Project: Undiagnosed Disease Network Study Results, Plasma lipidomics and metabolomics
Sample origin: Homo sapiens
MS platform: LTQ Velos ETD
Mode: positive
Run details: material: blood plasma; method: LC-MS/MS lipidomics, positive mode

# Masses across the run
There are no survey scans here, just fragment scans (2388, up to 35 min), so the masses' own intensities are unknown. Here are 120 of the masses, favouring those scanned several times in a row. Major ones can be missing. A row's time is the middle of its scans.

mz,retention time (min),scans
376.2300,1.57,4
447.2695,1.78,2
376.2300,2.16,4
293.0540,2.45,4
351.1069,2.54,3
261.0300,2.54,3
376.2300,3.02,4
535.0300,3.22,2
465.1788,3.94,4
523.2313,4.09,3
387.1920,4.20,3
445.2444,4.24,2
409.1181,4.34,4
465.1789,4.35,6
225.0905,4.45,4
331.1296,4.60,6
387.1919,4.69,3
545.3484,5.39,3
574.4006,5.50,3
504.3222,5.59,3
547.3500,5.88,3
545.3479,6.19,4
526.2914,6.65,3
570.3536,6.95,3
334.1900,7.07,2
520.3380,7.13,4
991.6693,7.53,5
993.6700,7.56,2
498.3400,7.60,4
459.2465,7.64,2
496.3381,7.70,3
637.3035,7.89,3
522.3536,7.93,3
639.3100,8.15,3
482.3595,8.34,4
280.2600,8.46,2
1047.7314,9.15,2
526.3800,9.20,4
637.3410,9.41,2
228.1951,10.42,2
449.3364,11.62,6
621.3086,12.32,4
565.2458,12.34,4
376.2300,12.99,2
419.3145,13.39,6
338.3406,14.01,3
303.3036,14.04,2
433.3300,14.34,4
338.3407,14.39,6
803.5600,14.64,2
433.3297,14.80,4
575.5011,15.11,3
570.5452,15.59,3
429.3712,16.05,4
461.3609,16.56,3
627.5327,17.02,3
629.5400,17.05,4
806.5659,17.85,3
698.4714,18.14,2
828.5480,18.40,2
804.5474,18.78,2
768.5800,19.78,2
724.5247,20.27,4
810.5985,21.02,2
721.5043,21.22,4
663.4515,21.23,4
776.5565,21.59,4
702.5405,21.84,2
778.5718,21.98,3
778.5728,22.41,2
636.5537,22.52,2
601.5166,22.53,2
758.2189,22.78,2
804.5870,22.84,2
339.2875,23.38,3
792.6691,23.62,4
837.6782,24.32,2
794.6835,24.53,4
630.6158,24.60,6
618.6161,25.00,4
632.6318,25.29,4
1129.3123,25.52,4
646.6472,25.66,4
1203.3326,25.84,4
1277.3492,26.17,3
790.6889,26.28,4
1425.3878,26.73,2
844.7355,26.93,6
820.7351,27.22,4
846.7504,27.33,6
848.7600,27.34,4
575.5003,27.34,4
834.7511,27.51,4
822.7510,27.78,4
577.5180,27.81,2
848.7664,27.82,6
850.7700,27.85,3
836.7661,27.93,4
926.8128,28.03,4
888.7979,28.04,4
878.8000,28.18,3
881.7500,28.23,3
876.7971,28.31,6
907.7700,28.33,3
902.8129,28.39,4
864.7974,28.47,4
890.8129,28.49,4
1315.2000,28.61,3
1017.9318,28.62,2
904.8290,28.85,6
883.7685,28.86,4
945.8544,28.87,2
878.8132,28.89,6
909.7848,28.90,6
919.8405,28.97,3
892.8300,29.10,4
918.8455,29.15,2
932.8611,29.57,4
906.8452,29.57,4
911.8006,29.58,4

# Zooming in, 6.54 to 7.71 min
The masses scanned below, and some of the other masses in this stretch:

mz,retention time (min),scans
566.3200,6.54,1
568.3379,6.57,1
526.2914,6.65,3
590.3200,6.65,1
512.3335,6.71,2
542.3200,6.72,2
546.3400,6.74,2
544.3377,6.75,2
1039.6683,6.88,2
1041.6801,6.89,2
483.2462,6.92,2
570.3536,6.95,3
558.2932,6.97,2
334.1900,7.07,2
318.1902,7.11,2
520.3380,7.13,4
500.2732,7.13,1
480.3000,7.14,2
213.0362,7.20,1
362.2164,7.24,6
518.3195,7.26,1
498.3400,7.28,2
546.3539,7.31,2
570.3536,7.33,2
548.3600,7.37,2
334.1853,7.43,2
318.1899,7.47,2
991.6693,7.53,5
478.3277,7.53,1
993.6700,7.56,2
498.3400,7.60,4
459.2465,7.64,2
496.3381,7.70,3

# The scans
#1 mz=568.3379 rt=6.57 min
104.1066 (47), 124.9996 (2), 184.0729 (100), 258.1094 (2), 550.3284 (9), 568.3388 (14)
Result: lysophosphatidylcholine; LPC 22:6; C30H50NO7P; [M+H]+.
Assigned peaks: 104.1066 = C5H14NO+ | 184.0729 = C5H15NO4P+ | 550.3284 = C30H49NO6P+ (loss of H2O) | 568.3388 = precursor

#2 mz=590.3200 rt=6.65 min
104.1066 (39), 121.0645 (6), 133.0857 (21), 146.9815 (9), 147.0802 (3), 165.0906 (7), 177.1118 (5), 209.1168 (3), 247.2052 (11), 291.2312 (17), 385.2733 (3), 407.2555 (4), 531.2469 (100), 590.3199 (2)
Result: Appears at about the same time as scan 1, and together they fit one molecule, C30H50NO7P, as [M+H]+ there and [M+Na]+ here. A weak lead: LPC 22:6, C30H50NO7P, [M+Na]+. (p = 0.64).
Assigned peaks: 104.1066 = C5H14NO+ | 121.0645 = C8H9O+ | 146.9815 = C2H5NaO4P+ | 165.0906 = C10H13O2+ | 247.2052 = C17H27O+ | 291.2312 = C19H31O2+ | 531.2469 = C27H41NaO7P+ (loss of C3H9N) | 590.3199 = precursor

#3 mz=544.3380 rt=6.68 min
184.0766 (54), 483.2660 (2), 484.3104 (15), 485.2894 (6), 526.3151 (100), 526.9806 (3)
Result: Best ion formula, uncertain: C28H51NO7P+. A better scan would help confirm this. Much of the strong signal is not assigned to this ion.

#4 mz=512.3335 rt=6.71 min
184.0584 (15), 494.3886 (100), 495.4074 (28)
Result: Best ion formula, uncertain: C24H51NO8P+. A better scan would help confirm this. Much of the strong signal is not assigned to this ion.

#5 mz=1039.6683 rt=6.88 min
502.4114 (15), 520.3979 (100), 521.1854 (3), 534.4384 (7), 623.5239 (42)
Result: Best ion formula, uncertain: C52H101N2O14P2+. A better scan would help confirm this. Much of the strong signal is not assigned to this ion.

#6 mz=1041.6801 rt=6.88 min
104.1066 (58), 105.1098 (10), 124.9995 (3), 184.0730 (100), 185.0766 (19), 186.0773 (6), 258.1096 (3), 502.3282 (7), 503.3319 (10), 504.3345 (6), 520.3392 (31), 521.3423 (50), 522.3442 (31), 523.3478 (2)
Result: Best ion formula, uncertain: C52H101N2O14P2+. The selected precursor is its M+2 isotope peak. (p = 0.62)

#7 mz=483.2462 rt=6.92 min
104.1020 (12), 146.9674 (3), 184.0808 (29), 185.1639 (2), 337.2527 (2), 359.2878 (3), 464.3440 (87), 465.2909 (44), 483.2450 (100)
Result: Best ion formula, uncertain: C23H41NaO7P+. This ion alone may not settle the call. Much of the strong signal is not assigned to this ion.

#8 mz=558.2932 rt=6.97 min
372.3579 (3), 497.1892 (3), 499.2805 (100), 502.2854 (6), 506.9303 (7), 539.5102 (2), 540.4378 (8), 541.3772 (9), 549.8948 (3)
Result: Probably LPC 18:2, C26H50NO7P, as [M+K]+. This ion alone may not settle the call. (p = 0.80)

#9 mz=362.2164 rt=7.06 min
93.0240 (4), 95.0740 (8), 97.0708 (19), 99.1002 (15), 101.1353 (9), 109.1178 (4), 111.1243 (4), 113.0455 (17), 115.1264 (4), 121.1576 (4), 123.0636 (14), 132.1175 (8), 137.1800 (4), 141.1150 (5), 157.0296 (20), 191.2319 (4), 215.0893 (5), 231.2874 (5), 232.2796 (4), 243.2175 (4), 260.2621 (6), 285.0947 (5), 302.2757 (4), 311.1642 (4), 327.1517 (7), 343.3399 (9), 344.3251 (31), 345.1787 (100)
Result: Ion formula C17H32NO7+; adduct and structure open. A better scan would help confirm this.

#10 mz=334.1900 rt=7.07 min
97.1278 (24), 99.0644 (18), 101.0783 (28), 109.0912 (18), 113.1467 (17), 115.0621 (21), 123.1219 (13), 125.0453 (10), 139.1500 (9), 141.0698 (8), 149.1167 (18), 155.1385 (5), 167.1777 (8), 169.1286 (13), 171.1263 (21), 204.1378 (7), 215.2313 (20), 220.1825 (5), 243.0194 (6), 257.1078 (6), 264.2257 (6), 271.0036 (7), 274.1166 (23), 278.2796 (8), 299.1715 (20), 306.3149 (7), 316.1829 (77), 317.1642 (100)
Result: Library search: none. No confident formula. Losses from the precursor: NH3 to 317.1642. Small ions: 149.1167 C7H17O3+, 141.0698 C11H9+.

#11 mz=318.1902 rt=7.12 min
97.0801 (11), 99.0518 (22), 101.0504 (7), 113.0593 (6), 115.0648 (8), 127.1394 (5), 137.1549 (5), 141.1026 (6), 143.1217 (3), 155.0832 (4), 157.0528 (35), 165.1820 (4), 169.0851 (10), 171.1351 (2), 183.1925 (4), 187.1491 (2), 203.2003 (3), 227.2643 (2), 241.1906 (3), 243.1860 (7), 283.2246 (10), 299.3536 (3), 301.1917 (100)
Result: Ion formula C15H28NO6+; adduct and structure open. A better scan would help confirm this.

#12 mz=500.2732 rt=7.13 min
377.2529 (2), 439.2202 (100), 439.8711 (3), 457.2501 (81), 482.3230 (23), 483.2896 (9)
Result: Ion formula C23H44NNaO7P+; adduct and structure open. A better scan would help confirm this.

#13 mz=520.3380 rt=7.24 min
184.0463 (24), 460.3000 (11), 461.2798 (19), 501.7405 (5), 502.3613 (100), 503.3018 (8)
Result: Best ion formula, uncertain: C26H51NO7P+. A better scan would help confirm this. Much of the strong signal is not assigned to this ion.

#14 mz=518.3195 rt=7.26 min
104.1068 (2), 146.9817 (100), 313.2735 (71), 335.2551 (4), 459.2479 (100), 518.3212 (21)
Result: A weak lead: LPC 16:0, C24H50NO7P, [M+Na]+. (p = 0.64).
Assigned peaks: 146.9817 = C2H5NaO4P+ | 313.2735 = C19H37O3+ | 459.2479 = C21H41NaO7P+ (loss of C3H9N) | 518.3212 = precursor

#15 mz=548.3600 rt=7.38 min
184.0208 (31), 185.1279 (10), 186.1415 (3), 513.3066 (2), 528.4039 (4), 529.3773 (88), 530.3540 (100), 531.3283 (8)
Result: Ion formula C28H53NO7P+; adduct and structure open. The selected precursor is its M+2 isotope peak.

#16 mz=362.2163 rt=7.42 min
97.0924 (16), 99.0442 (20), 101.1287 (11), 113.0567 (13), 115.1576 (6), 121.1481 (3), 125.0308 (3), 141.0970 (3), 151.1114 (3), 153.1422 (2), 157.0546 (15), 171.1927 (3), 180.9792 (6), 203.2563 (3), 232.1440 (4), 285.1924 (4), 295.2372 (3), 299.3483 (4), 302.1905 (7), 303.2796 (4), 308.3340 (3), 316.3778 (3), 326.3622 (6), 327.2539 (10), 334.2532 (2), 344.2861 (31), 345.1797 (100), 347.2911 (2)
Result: Ion formula C17H32NO7+; adduct and structure open. A better scan would help confirm this.

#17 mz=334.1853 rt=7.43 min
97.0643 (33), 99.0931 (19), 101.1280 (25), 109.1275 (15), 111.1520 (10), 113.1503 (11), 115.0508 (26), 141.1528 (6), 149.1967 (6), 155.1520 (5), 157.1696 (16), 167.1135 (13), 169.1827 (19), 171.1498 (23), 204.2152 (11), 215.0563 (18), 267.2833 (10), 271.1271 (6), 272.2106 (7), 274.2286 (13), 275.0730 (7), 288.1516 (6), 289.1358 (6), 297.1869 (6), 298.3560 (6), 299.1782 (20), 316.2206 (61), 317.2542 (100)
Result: Ion formula C15H28NO7+; adduct and structure open. A better scan would help confirm this.

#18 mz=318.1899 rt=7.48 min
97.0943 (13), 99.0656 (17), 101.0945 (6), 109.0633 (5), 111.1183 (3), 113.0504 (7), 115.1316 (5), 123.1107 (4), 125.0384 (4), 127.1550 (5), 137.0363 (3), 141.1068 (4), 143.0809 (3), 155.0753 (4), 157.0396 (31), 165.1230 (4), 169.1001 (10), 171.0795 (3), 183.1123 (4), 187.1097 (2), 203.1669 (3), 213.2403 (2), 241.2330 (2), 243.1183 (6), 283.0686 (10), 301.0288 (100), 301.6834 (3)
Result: Ion formula C15H28NO6+; adduct and structure open. A better scan would help confirm this. Much of the strong signal is not assigned to this ion.

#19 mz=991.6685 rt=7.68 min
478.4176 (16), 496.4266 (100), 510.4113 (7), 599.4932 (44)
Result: Ion formula C48H101N2O14P2+; adduct and structure open. A better scan would help confirm this. (p = 0.97)

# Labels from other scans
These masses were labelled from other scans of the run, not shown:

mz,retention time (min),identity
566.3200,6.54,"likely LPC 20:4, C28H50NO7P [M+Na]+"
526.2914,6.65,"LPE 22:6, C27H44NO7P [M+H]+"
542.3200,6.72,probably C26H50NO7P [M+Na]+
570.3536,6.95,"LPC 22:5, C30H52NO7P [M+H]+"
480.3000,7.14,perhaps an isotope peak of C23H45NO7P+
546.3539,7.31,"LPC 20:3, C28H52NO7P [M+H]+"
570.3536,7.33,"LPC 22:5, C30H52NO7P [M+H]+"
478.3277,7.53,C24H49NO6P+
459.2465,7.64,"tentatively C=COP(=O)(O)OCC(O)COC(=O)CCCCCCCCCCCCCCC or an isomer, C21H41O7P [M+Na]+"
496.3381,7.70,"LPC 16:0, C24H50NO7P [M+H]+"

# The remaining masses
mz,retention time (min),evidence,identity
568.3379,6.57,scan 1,"LPC 22:6, C30H50NO7P [M+H]+"
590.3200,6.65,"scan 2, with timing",probably [M+Na]+ of the molecule that gives 568.3379 (LPC 22:6)
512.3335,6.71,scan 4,tentatively C24H51NO8P+ (the spectrum may be mixed)
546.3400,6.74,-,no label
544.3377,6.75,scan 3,tentatively C28H51NO7P+ (the spectrum may be mixed)
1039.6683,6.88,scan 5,tentatively C52H101N2O14P2+ (the spectrum may be mixed)
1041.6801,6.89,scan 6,perhaps an isotope peak of C52H101N2O14P2+
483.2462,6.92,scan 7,tentatively C23H41NaO7P+ (the spectrum may be mixed)
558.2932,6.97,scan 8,"likely LPC 18:2, C26H50NO7P [M+K]+"
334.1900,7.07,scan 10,no label
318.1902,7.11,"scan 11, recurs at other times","probably C15H28NO6+ (perhaps background, or a peak's tail)"
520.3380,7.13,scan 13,tentatively C26H51NO7P+ (the spectrum may be mixed)
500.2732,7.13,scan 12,probably C23H44NNaO7P+
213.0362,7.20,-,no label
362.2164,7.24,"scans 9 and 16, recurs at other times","probably C17H32NO7+ (perhaps background, or a peak's tail)"
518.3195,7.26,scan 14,"tentatively LPC 16:0, C24H50NO7P [M+Na]+"
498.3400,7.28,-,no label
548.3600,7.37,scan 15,perhaps an isotope peak of C28H53NO7P+
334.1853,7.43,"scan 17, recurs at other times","probably C15H28NO7+ (perhaps background, or a peak's tail)"
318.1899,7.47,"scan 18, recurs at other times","probably C15H28NO6+ (the spectrum may be mixed) (perhaps background, or a peak's tail)"
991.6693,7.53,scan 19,probably C48H101N2O14P2+
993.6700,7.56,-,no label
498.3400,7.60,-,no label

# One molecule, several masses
- At 6.57 min, 2 masses probably come from one molecule, LPC 22:6 (C30H50NO7P): 568.3379 [M+H]+ and 590.3200 [M+Na]+.